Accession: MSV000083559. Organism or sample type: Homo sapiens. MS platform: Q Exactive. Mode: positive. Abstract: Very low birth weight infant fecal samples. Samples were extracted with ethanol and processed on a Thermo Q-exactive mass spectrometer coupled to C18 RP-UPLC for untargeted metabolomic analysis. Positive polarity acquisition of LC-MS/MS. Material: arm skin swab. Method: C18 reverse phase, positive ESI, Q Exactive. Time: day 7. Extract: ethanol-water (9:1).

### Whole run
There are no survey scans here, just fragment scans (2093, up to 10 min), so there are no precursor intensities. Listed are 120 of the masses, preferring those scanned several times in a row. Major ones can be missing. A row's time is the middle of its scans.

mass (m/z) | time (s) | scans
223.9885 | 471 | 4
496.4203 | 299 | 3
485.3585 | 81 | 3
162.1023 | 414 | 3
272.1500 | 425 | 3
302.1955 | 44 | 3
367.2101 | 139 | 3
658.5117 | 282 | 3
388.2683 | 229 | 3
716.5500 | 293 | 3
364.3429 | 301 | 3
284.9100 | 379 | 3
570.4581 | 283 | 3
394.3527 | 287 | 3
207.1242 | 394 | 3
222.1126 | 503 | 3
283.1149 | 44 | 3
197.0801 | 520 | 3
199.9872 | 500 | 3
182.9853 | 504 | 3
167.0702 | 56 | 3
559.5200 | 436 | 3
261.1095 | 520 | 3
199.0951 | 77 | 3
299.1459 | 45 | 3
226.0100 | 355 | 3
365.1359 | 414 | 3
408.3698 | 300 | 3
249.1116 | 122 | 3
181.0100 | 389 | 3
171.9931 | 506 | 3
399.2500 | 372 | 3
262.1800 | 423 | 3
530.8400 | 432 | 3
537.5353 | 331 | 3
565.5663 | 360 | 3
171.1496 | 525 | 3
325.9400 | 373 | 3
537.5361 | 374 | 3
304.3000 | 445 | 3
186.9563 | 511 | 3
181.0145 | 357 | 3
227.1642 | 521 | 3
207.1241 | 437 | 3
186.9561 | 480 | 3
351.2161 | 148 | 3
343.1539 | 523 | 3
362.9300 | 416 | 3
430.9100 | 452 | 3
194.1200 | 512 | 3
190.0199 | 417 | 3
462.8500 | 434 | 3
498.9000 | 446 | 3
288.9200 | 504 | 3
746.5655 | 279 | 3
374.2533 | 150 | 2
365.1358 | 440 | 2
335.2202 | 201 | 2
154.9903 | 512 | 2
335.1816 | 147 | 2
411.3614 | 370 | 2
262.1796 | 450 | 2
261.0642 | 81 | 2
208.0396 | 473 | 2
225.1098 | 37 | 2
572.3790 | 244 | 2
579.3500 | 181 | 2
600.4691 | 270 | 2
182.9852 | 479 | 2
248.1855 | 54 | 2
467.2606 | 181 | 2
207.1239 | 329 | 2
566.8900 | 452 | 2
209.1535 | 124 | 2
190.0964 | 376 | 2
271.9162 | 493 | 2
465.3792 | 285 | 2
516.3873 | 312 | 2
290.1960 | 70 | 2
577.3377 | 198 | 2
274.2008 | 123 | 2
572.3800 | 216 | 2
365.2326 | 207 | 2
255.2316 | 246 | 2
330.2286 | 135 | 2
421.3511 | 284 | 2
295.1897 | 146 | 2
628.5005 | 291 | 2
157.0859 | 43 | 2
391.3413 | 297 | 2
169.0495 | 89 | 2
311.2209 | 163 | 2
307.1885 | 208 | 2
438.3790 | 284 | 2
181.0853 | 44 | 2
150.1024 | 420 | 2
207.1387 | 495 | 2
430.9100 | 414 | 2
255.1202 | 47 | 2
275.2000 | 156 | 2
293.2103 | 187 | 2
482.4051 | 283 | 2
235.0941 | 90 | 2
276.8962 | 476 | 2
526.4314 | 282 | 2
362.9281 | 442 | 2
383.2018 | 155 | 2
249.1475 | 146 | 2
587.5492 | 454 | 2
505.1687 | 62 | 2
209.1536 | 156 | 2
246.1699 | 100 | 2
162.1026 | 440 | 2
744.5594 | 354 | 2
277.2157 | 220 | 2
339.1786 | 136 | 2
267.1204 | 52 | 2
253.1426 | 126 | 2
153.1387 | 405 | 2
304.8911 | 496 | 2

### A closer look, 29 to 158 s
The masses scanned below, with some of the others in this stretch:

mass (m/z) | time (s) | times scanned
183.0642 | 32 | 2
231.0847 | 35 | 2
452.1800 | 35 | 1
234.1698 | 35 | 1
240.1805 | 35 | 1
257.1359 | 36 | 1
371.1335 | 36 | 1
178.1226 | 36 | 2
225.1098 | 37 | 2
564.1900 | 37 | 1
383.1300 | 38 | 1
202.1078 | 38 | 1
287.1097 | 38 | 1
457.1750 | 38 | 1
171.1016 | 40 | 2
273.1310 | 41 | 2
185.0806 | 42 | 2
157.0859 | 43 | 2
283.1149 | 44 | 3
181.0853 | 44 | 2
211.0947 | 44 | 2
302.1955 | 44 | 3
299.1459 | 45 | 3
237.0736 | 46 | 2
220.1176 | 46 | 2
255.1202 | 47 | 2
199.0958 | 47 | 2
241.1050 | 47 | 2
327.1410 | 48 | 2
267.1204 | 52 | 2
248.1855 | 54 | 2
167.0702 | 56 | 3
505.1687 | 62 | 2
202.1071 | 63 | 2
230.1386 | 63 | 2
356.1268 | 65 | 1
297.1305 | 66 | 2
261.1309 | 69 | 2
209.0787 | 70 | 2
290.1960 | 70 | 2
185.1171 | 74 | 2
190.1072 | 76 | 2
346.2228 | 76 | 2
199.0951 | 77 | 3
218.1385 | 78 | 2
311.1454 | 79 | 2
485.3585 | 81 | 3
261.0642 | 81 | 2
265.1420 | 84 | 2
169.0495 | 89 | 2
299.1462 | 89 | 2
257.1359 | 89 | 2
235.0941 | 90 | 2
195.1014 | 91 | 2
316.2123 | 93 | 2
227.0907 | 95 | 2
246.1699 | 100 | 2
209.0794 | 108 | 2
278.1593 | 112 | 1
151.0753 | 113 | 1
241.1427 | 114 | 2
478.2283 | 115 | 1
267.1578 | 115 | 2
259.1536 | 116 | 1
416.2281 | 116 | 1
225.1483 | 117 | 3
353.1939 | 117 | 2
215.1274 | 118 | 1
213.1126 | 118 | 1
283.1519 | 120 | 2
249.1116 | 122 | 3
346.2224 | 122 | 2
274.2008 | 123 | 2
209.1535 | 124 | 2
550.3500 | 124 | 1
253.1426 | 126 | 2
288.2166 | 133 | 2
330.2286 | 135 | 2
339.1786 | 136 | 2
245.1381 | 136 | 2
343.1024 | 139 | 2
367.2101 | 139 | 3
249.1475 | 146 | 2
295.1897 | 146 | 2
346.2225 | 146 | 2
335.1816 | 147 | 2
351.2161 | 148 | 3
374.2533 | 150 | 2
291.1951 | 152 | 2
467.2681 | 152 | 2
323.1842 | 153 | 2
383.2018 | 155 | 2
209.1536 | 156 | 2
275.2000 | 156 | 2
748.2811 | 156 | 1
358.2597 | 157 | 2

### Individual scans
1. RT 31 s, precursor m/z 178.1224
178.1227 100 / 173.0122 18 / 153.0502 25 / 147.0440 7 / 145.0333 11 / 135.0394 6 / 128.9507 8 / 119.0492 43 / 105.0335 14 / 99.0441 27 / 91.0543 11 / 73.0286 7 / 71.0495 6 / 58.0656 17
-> Likely trimethyl(phenacyl)azanium, C[N+](C)(C)CC(=O)c1ccccc1 (C11H16NO, [M]+).

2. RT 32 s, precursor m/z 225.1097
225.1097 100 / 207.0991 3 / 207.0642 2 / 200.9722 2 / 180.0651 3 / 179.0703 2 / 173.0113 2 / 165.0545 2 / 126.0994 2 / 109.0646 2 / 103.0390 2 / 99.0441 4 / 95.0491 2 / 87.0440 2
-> C10H18NaO4+; most likely C10H18O4 as [M+Na]+. No structure assigned. A better scan would help confirm this.
Assigned peaks: m/z 225.1097 precursor | m/z 207.0991 C10H16NaO3+ | m/z 109.0646 C7H9O+ | m/z 103.0390 C4H7O3+ | m/z 99.0441 C5H7O2+ | m/z 95.0491 C6H7O+ | m/z 87.0440 C4H7O2+

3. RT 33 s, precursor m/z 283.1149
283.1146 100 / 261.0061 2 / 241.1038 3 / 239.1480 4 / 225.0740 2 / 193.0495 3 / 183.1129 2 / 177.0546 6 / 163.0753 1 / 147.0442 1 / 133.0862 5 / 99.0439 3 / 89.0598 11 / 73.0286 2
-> C12H20NaO6+; most likely C12H20O6 as [M+Na]+. No structure assigned.
Assigned peaks: m/z 283.1146 precursor | m/z 241.1038 C10H18NaO5+ | m/z 225.0740 C9H14NaO5+ | m/z 177.0546 C10H9O3+ | m/z 163.0753 C10H11O2+ | m/z 147.0442 C9H7O2+ | m/z 133.0862 C6H13O3+ | m/z 99.0439 C5H7O2+ | m/z 89.0598 C4H9O2+ | m/z 73.0286 C3H5O2+

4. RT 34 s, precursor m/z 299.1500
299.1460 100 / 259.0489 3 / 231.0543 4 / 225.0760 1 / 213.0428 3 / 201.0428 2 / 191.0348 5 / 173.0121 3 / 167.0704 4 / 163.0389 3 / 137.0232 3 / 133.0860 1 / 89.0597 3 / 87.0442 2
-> Fragments with one fitting formula: 89.0597 C4H9O2+, 87.0442 C4H7O2+. Commonly read as 89.0597 (polyethylene glycol unit), though other structures fit. No formula scored well. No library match.

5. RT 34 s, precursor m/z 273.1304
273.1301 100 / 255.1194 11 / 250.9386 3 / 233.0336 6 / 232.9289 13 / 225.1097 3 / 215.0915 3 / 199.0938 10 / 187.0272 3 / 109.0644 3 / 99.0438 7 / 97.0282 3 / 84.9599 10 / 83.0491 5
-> Composition C11H22NaO6+; not identified further. A better scan would help confirm this.

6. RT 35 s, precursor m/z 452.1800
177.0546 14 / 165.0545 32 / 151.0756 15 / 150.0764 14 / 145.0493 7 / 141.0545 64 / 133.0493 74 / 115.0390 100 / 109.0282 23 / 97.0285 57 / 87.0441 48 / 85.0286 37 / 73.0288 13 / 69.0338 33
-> Fragments with one fitting formula: 115.0390 C5H7O3+, 87.0441 C4H7O2+, 85.0286 C4H5O2+, 73.0288 C3H5O2+, 69.0338 C4H5O+. No formula scored well. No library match.

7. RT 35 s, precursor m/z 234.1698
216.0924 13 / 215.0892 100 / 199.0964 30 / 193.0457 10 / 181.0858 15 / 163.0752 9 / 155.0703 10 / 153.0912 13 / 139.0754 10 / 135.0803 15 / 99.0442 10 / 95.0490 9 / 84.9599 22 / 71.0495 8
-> C11H24NO4+; most likely C11H20O4 as [M+NH4]+. No structure assigned. Much of the strong signal is not assigned to this ion.

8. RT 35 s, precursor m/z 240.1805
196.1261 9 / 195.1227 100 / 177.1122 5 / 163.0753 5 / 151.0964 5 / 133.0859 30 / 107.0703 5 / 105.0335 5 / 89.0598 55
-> Likely 3,6,9,12-Tetraoxatetradecan-1-ol, CCOCCOCCOCCOCCO (C10H22O5, [M+NH4]+).
Assigned peaks: m/z 195.1227 C8H19O5+ | m/z 177.1122 C8H17O4+ | m/z 151.0964 C6H15O4+ from *OCCOCCOCCO | m/z 107.0703 C4H11O3+ from *OCCOCCO | m/z 89.0598 C4H9O2+
Possible structures for C10H22O5 [M+NH4]+ (probability): 0.73 3,6,9,12-Tetraoxatetradecan-1-ol, CCOCCOCCOCCOCCO | 0.27 something else

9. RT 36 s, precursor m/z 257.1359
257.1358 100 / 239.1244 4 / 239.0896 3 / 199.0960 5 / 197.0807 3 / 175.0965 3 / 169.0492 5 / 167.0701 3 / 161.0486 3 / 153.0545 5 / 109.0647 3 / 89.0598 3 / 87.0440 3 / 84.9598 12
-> Composition C11H22NaO5+; not identified further. Another ion of the same compound would help confirm this.

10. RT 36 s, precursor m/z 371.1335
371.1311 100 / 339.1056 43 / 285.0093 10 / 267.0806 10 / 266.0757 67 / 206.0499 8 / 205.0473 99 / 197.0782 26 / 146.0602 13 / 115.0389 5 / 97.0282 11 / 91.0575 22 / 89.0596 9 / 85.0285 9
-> Fragments with one fitting formula: 89.0596 C4H9O2+, 85.0285 C4H5O2+. No formula scored well. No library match.

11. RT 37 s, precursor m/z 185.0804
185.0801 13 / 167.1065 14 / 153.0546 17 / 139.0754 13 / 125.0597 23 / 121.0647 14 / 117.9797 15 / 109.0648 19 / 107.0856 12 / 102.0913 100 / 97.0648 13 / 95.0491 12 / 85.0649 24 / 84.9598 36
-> Composition C9H13O4+; not identified further.

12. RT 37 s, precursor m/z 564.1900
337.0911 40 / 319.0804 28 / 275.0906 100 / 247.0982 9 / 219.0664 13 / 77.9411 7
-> C23H34NO15+; most likely C23H30O15 as [M+NH4]+. No structure assigned.
Assigned peaks: m/z 337.0911 C16H17O8+ | m/z 275.0906 C15H15O5+ | m/z 219.0664 C12H11O4+

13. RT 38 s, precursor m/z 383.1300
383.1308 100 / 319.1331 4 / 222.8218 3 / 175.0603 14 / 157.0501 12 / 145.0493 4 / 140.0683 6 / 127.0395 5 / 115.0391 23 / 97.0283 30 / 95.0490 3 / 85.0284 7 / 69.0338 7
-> Best ion formula, uncertain: C16H24NaO9+. A better scan would help confirm this.
Assigned peaks: m/z 383.1308 precursor | m/z 175.0603 C7H11O5+ | m/z 157.0501 C7H9O4+ | m/z 145.0493 C6H9O4+ | m/z 127.0395 C6H7O3+ | m/z 115.0391 C5H7O3+ | m/z 97.0283 C5H5O2+ | m/z 95.0490 C6H7O+ | m/z 85.0284 C4H5O2+ | m/z 69.0338 C4H5O+

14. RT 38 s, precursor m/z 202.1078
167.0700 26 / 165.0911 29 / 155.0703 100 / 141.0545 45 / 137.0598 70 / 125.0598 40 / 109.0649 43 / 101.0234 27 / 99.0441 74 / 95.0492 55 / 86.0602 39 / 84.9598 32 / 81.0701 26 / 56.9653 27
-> Likely 4-(4-oxopentanoylamino)butanoic acid, CC(=O)CCC(=O)NCCCC(=O)O (C9H15NO4, [M+H]+).
Assigned peaks: m/z 167.0700 C9H11O3+ | m/z 155.0703 C8H11O3+ | m/z 141.0545 C7H9O3+ | m/z 137.0598 C8H9O2+ | m/z 125.0598 C7H9O2+ | m/z 109.0649 C7H9O+ | m/z 101.0234 C4H5O3+ | m/z 99.0441 C5H7O2+ from *C(=O)CCC(C)=O | m/z 95.0492 C6H7O+ | m/z 86.0602 C4H8NO+ | m/z 81.0701 C6H9+
Possible structures for C9H15NO4 [M+H]+ (probability): 0.71 4-(4-oxopentanoylamino)butanoic acid, CC(=O)CCC(=O)NCCCC(=O)O | 0.29 something else

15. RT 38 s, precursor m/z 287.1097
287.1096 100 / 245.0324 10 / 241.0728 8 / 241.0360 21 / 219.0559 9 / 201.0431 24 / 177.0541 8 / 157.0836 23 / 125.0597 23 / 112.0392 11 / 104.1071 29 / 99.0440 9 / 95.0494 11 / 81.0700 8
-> Best ion formula, uncertain: C11H20NaO7+. Another ion of the same compound would help confirm this.
Assigned peaks: m/z 287.1096 precursor | m/z 177.0541 C10H9O3+ | m/z 157.0836 C6H14NaO3+ | m/z 125.0597 C7H9O2+ | m/z 99.0440 C5H7O2+ | m/z 95.0494 C6H7O+ | m/z 81.0700 C6H9+

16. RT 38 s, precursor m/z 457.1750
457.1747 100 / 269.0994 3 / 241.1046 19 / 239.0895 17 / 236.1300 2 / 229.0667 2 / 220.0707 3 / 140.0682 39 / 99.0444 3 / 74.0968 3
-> Fragments with one fitting formula: 99.0444 C5H7O2+, 74.0968 C4H12N+. No formula scored well. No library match.

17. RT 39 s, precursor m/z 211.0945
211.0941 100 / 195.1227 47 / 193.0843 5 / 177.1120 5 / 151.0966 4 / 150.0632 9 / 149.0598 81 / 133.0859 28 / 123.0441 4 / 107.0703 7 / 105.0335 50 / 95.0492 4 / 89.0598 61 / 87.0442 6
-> C9H16NaO4+; most likely C9H16O4 as [M+Na]+. No structure assigned. Another ion of the same compound would help confirm this.
Assigned peaks: m/z 211.0941 precursor | m/z 193.0843 C9H14NaO3+ | m/z 151.0966 C6H15O4+ | m/z 133.0859 C6H13O3+ | m/z 123.0441 C7H7O2+ | m/z 107.0703 C4H11O3+ | m/z 105.0335 C7H5O+ | m/z 95.0492 C6H7O+ | m/z 89.0598 C4H9O2+ | m/z 87.0442 C4H7O2+

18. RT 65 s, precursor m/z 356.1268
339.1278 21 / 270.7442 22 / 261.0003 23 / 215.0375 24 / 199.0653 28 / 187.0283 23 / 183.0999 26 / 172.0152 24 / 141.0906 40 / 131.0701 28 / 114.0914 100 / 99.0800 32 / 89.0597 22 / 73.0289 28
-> Fragments with one fitting formula: 89.0597 C4H9O2+, 73.0289 C3H5O2+. Commonly read as 89.0597 (polyethylene glycol unit), though other structures fit. Candidate ion formulas, none certain: C15H22N3O5S+ 0.14. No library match.

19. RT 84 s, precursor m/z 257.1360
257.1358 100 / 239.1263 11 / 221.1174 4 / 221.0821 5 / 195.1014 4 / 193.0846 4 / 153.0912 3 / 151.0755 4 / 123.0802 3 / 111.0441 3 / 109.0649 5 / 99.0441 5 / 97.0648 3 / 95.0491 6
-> Losses from the precursor: H2O to 239.1263. No formula scored well. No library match.

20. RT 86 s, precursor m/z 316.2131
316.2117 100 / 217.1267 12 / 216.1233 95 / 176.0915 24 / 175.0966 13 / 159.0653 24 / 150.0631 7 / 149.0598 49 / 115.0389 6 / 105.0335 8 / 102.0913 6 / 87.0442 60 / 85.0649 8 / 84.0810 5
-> [M+H]+ of C16H29NO5; best candidate, uncertain: COC(=O)CCC(=O)OCCN1C(C)(C)CC(O)CC1(C)C.
Assigned peaks: m/z 316.2117 precursor | m/z 216.1233 C10H18NO4+ | m/z 176.0915 C7H14NO4+ | m/z 175.0966 C8H15O4+ | m/z 159.0653 C7H11O4+ | m/z 149.0598 C9H9O2+ | m/z 115.0389 C5H7O3+ | m/z 105.0335 C7H5O+ | m/z 102.0913 C5H12NO+ | m/z 87.0442 C4H7O2+ | m/z 85.0649 C5H9O+ | m/z 84.0810 C5H10N+
Possible structures for C16H29NO5 [M+H]+ (probability): 0.58 COC(=O)CCC(=O)OCCN1C(C)(C)CC(O)CC1(C)C | 0.06 C=C(CC(=O)OC)OOCCN1C(C)(C)CC(O)CC1(C)C | 0.03 COC(=O)CCC(=O)OCCN1C(C)(C)CCC(O)C1(C)C | 0.33 something else

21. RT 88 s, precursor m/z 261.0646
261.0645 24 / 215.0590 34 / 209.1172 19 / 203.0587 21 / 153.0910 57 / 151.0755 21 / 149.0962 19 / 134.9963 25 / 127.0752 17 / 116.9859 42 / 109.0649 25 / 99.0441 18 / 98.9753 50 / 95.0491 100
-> Reads as calcium adduct ion (CaC9H17O6+).

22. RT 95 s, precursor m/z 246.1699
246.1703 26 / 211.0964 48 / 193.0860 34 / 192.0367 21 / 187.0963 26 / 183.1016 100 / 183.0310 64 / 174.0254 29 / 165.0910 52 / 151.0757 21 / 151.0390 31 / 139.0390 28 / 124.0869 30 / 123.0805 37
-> C12H24NO4+; most likely C12H20O4 as [M+NH4]+. No structure assigned.
Assigned peaks: m/z 246.1703 precursor | m/z 187.0963 C9H15O4+ | m/z 183.1016 C10H15O3+ | m/z 165.0910 C10H13O2+ | m/z 151.0757 C9H11O2+

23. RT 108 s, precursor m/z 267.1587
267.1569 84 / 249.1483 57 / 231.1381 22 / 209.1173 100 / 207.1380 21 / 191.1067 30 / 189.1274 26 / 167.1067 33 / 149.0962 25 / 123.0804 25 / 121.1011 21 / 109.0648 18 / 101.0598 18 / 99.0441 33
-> Best ion formula, uncertain: C15H23O4+. A better scan would help confirm this.
Assigned peaks: m/z 267.1569 precursor | m/z 249.1483 C15H21O3+ | m/z 231.1381 C15H19O2+ | m/z 209.1173 C12H17O3+ | m/z 207.1380 C13H19O2+ | m/z 191.1067 C12H15O2+ | m/z 189.1274 C13H17O+ | m/z 167.1067 C10H15O2+ | m/z 149.0962 C10H13O+ | m/z 109.0648 C7H9O+ | m/z 101.0598 C5H9O2+ | m/z 99.0441 C5H7O2+

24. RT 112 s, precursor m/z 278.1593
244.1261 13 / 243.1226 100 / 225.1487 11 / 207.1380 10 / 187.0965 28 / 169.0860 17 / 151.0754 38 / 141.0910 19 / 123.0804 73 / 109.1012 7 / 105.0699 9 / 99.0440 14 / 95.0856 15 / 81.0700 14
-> C12H24NO6+; most likely C12H20O6 as [M+NH4]+. No structure assigned.
Assigned peaks: m/z 243.1226 C12H19O5+ | m/z 187.0965 C9H15O4+ | m/z 169.0860 C9H13O3+ | m/z 151.0754 C9H11O2+ | m/z 141.0910 C8H13O2+ | m/z 109.1012 C8H13+ | m/z 105.0699 C8H9+ | m/z 99.0440 C5H7O2+ | m/z 95.0856 C7H11+ | m/z 81.0700 C6H9+

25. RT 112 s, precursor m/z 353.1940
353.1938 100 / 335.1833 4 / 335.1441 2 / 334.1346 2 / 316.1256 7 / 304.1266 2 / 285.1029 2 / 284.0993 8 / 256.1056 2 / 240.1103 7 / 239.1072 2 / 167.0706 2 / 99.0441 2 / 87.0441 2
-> Best ion formula, uncertain: C17H30NaO6+. A better scan would help confirm this.

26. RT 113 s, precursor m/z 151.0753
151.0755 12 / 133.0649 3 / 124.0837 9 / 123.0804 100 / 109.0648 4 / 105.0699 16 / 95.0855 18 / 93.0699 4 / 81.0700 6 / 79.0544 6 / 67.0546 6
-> Composition C9H11O2+; not identified further.
Assigned peaks: m/z 151.0755 precursor | m/z 105.0699 C8H9+ | m/z 95.0855 C7H11+ | m/z 81.0700 C6H9+ | m/z 79.0544 C6H7+ | m/z 67.0546 C5H7+

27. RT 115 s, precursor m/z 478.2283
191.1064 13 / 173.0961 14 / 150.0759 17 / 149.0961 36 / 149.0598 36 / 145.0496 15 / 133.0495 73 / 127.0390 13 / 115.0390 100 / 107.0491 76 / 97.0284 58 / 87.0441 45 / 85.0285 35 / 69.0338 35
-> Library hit: CC(CCc1ccc(O)cc1)OC1OC(COC2OCC(O)(CO)C2O)C(O)C(O)C1O; C21H32O11; [M+NH4]+. No standard was run, so an isomer is possible.
Assigned peaks: m/z 191.1064 C12H15O2+ | m/z 173.0961 C12H13O+ | m/z 150.0759 C5H12NO4+ | m/z 149.0961 C10H13O+ | m/z 149.0598 C9H9O2+ | m/z 145.0496 C6H9O4+ | m/z 133.0495 C5H9O4+ | m/z 127.0390 C6H7O3+ | m/z 115.0390 C5H7O3+ | m/z 107.0491 C7H7O+ | m/z 97.0284 C5H5O2+ | m/z 87.0441 C4H7O2+ | m/z 85.0285 C4H5O2+ | m/z 69.0338 C4H5O+

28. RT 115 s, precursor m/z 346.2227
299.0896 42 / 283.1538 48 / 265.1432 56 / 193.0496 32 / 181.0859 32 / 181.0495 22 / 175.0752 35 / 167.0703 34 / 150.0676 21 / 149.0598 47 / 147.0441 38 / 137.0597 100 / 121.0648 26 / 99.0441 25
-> C17H32NO6+; most likely C17H28O6 as [M+NH4]+. No structure assigned.
Assigned peaks: m/z 283.1538 C15H23O5+ | m/z 265.1432 C15H21O4+ | m/z 181.0859 C10H13O3+ | m/z 181.0495 C9H9O4+ | m/z 175.0752 C11H11O2+ | m/z 167.0703 C9H11O3+ | m/z 150.0676 C9H10O2+• | m/z 149.0598 C9H9O2+ | m/z 147.0441 C9H7O2+ | m/z 137.0597 C8H9O2+ | m/z 121.0648 C8H9O+ | m/z 99.0441 C5H7O2+

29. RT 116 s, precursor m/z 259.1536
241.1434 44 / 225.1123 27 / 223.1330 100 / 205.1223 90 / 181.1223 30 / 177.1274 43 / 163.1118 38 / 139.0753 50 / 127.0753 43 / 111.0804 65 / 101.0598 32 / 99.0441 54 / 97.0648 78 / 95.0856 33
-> Composition C13H23O5+; not identified further.
Assigned peaks: m/z 241.1434 C13H21O4+ | m/z 225.1123 C12H17O4+ | m/z 223.1330 C13H19O3+ | m/z 205.1223 C13H17O2+ | m/z 181.1223 C11H17O2+ | m/z 177.1274 C12H17O+ | m/z 163.1118 C11H15O+ | m/z 139.0753 C8H11O2+ | m/z 127.0753 C7H11O2+ | m/z 111.0804 C7H11O+ | m/z 101.0598 C5H9O2+ | m/z 99.0441 C5H7O2+ | m/z 97.0648 C6H9O+ | m/z 95.0856 C7H11+

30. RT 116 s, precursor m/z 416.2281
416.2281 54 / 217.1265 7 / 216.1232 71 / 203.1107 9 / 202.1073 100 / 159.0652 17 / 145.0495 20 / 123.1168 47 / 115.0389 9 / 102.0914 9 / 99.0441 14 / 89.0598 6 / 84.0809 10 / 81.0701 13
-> C20H34NO8+; most likely C20H33NO8 as [M+H]+. No structure assigned.
Assigned peaks: m/z 416.2281 precursor | m/z 216.1232 C10H18NO4+ | m/z 202.1073 C9H16NO4+ | m/z 159.0652 C7H11O4+ | m/z 145.0495 C6H9O4+ | m/z 123.1168 C9H15+ | m/z 115.0389 C5H7O3+ | m/z 102.0914 C5H12NO+ | m/z 99.0441 C5H7O2+ | m/z 89.0598 C4H9O2+ | m/z 84.0809 C5H10N+ | m/z 81.0701 C6H9+

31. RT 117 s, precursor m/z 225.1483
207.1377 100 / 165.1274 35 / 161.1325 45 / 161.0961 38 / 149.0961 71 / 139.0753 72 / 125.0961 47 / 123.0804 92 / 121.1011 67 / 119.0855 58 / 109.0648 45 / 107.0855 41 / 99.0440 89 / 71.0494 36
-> Composition C13H21O3+; not identified further.
Assigned peaks: m/z 207.1377 C13H19O2+ | m/z 165.1274 C11H17O+ | m/z 161.1325 C12H17+ | m/z 161.0961 C11H13O+ | m/z 149.0961 C10H13O+ | m/z 139.0753 C8H11O2+ | m/z 119.0855 C9H11+ | m/z 109.0648 C7H9O+ | m/z 107.0855 C8H11+ | m/z 99.0440 C5H7O2+ | m/z 71.0494 C4H7O+

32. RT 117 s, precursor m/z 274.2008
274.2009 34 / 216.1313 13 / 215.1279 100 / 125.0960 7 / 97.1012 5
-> C14H28NO4+; most likely C14H28NO4 as [M]+. No structure assigned.
Assigned peaks: m/z 274.2009 precursor | m/z 215.1279 C11H19O4+ | m/z 97.1012 C7H13+
Possible structures for C14H28NO4 [M]+ (probability): 0.11 2-(8-carboxyoctanoyloxy)ethyl-trimethylazanium, C[N+](C)(C)CCOC(=O)CCCCCCCC(=O)O (in silico) | 0.89 something else

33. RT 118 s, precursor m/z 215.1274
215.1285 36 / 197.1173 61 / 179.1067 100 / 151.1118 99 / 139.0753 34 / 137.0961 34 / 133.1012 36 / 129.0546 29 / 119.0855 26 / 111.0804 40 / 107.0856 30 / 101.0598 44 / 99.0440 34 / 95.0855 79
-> Composition C11H19O4+; not identified further. May be an in-source fragment.
Assigned peaks: m/z 215.1285 precursor | m/z 197.1173 C11H17O3+ | m/z 179.1067 C11H15O2+ | m/z 151.1118 C10H15O+ | m/z 139.0753 C8H11O2+ | m/z 137.0961 C9H13O+ | m/z 133.1012 C10H13+ | m/z 129.0546 C6H9O3+ | m/z 119.0855 C9H11+ | m/z 111.0804 C7H11O+ | m/z 107.0856 C8H11+ | m/z 101.0598 C5H9O2+ | m/z 99.0440 C5H7O2+ | m/z 95.0855 C7H11+

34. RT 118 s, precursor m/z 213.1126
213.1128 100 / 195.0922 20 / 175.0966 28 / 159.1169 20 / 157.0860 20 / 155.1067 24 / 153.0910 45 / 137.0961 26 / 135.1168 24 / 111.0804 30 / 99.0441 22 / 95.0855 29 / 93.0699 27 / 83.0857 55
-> Best ion formula, uncertain: C11H17O4+.
Assigned peaks: m/z 213.1128 precursor | m/z 175.0966 C8H15O4+ | m/z 157.0860 C8H13O3+ | m/z 155.1067 C9H15O2+ | m/z 153.0910 C9H13O2+ | m/z 137.0961 C9H13O+ | m/z 135.1168 C10H15+ | m/z 111.0804 C7H11O+ | m/z 99.0441 C5H7O2+ | m/z 95.0855 C7H11+ | m/z 93.0699 C7H9+ | m/z 83.0857 C6H11+

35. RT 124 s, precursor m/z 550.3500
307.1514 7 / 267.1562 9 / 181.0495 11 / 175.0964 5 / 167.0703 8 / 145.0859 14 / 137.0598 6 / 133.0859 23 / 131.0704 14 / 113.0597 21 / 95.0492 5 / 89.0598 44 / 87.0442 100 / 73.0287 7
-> Fragments with one fitting formula: 89.0598 C4H9O2+, 87.0442 C4H7O2+, 73.0287 C3H5O2+. Commonly read as 89.0598 (polyethylene glycol unit), though other structures fit. No formula scored well. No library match.

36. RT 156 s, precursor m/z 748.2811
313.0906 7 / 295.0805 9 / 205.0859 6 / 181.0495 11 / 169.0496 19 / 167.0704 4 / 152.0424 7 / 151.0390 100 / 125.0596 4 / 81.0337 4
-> Candidate ion formulas, none certain: C36H46NO16+ 0.35. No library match.

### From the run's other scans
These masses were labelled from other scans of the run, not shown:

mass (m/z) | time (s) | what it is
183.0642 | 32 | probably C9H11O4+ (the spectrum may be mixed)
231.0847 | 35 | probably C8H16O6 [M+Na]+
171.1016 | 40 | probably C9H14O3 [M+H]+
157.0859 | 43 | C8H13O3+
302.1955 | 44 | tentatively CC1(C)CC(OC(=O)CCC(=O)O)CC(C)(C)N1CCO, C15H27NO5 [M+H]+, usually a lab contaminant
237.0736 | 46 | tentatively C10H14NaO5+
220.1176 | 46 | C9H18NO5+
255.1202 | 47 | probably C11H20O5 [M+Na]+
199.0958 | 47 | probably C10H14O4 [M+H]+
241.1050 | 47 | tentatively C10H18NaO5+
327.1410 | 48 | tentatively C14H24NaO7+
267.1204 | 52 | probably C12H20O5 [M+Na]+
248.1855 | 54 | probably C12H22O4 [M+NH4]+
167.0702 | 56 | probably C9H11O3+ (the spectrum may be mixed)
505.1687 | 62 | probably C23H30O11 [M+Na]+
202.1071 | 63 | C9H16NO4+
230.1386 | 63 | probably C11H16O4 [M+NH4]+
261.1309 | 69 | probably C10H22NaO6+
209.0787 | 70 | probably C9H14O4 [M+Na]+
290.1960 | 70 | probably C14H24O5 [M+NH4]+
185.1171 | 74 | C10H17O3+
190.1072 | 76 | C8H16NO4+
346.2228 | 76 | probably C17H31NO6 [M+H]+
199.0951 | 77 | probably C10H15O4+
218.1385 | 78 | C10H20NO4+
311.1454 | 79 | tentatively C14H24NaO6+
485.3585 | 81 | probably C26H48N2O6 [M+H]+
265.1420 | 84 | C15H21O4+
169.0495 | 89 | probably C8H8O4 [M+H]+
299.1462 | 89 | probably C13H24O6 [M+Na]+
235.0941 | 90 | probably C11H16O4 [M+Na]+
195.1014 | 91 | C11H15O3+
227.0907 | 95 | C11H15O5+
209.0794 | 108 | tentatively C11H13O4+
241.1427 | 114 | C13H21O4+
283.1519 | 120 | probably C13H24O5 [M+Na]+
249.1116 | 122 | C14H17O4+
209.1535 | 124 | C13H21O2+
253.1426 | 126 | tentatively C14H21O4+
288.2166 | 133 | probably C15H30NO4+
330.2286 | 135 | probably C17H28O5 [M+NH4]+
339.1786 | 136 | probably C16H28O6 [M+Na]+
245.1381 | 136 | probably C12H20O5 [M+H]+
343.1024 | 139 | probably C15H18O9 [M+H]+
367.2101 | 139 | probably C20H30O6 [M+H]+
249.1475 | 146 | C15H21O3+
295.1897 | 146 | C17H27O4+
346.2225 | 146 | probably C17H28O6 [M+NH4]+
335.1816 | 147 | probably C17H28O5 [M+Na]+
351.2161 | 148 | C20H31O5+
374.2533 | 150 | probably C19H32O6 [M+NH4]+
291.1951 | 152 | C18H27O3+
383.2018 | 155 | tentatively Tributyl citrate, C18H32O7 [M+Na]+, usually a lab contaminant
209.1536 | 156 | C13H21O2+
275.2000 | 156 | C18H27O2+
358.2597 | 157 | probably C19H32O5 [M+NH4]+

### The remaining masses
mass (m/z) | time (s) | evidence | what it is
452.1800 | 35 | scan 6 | unlabelled
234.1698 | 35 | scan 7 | probably C11H20O4 [M+NH4]+ (the spectrum may be mixed)
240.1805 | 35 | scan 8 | likely 3,6,9,12-Tetraoxatetradecan-1-ol, C10H22O5 [M+NH4]+, usually a lab contaminant
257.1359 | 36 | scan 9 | probably C11H22NaO5+
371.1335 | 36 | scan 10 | unlabelled
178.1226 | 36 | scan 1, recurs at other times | likely trimethyl(phenacyl)azanium, C11H16NO [M]+ (perhaps background, or a peak's tail)
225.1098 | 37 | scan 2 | probably C10H18O4 [M+Na]+
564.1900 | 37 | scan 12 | probably C23H30O15 [M+NH4]+
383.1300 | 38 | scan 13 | tentatively C16H24NaO9+
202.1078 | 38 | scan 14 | likely 4-(4-oxopentanoylamino)butanoic acid, C9H15NO4 [M+H]+
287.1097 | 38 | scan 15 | tentatively C11H20NaO7+
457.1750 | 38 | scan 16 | unlabelled
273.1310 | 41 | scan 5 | probably C11H22NaO6+
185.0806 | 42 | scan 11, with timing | probably [M+H-NH3]+ of the molecule that gives 202.1078 (likely 4-(4-oxopentanoylamino)butanoic acid)
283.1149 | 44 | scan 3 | probably C12H20O6 [M+Na]+
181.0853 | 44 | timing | probably [M+H-H2O]+ of the molecule that gives 199.0958 (C10H14O4)
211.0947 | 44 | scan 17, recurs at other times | probably C9H16O4 [M+Na]+ (perhaps background, or a peak's tail)
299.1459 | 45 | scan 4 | unlabelled
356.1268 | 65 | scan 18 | unlabelled
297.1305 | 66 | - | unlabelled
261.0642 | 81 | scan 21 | probably a calcium adduct ion
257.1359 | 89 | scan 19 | unlabelled
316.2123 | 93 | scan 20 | tentatively COC(=O)CCC(=O)OCCN1C(C)(C)CC(O)CC1(C)C, C16H29NO5 [M+H]+, usually a lab contaminant
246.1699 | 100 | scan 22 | probably C12H20O4 [M+NH4]+
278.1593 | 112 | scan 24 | probably C12H20O6 [M+NH4]+
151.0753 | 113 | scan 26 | C9H11O2+
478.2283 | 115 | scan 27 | putatively CC(CCc1ccc(O)cc1)OC1OC(COC2OCC(O)(CO)C2O)C(O)C(O)C1O or an isomer, C21H32O11 [M+NH4]+
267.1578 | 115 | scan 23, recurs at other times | tentatively C15H23O4+ (perhaps background, or a peak's tail)
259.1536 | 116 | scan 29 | C13H23O5+
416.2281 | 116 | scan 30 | probably C20H33NO8 [M+H]+
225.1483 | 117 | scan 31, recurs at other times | C13H21O3+ (perhaps background, or a peak's tail)
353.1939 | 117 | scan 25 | tentatively C17H30NaO6+
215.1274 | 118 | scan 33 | C11H19O4+
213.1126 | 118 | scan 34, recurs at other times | tentatively C11H17O4+ (perhaps background, or a peak's tail)
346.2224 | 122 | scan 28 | probably C17H28O6 [M+NH4]+
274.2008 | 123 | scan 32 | probably C14H28NO4 [M]+
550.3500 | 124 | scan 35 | unlabelled
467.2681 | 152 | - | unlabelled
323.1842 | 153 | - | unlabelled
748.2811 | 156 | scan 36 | unlabelled

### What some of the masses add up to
- At 38 s, 2 masses probably come from one molecule, likely 4-(4-oxopentanoylamino)butanoic acid (C9H15NO4): 202.1078 [M+H]+ and 185.0806 [M+H-NH3]+.
- At 47 s, 2 masses probably come from one molecule, C10H14O4: 199.0958 [M+H]+ and 181.0853 [M+H-H2O]+.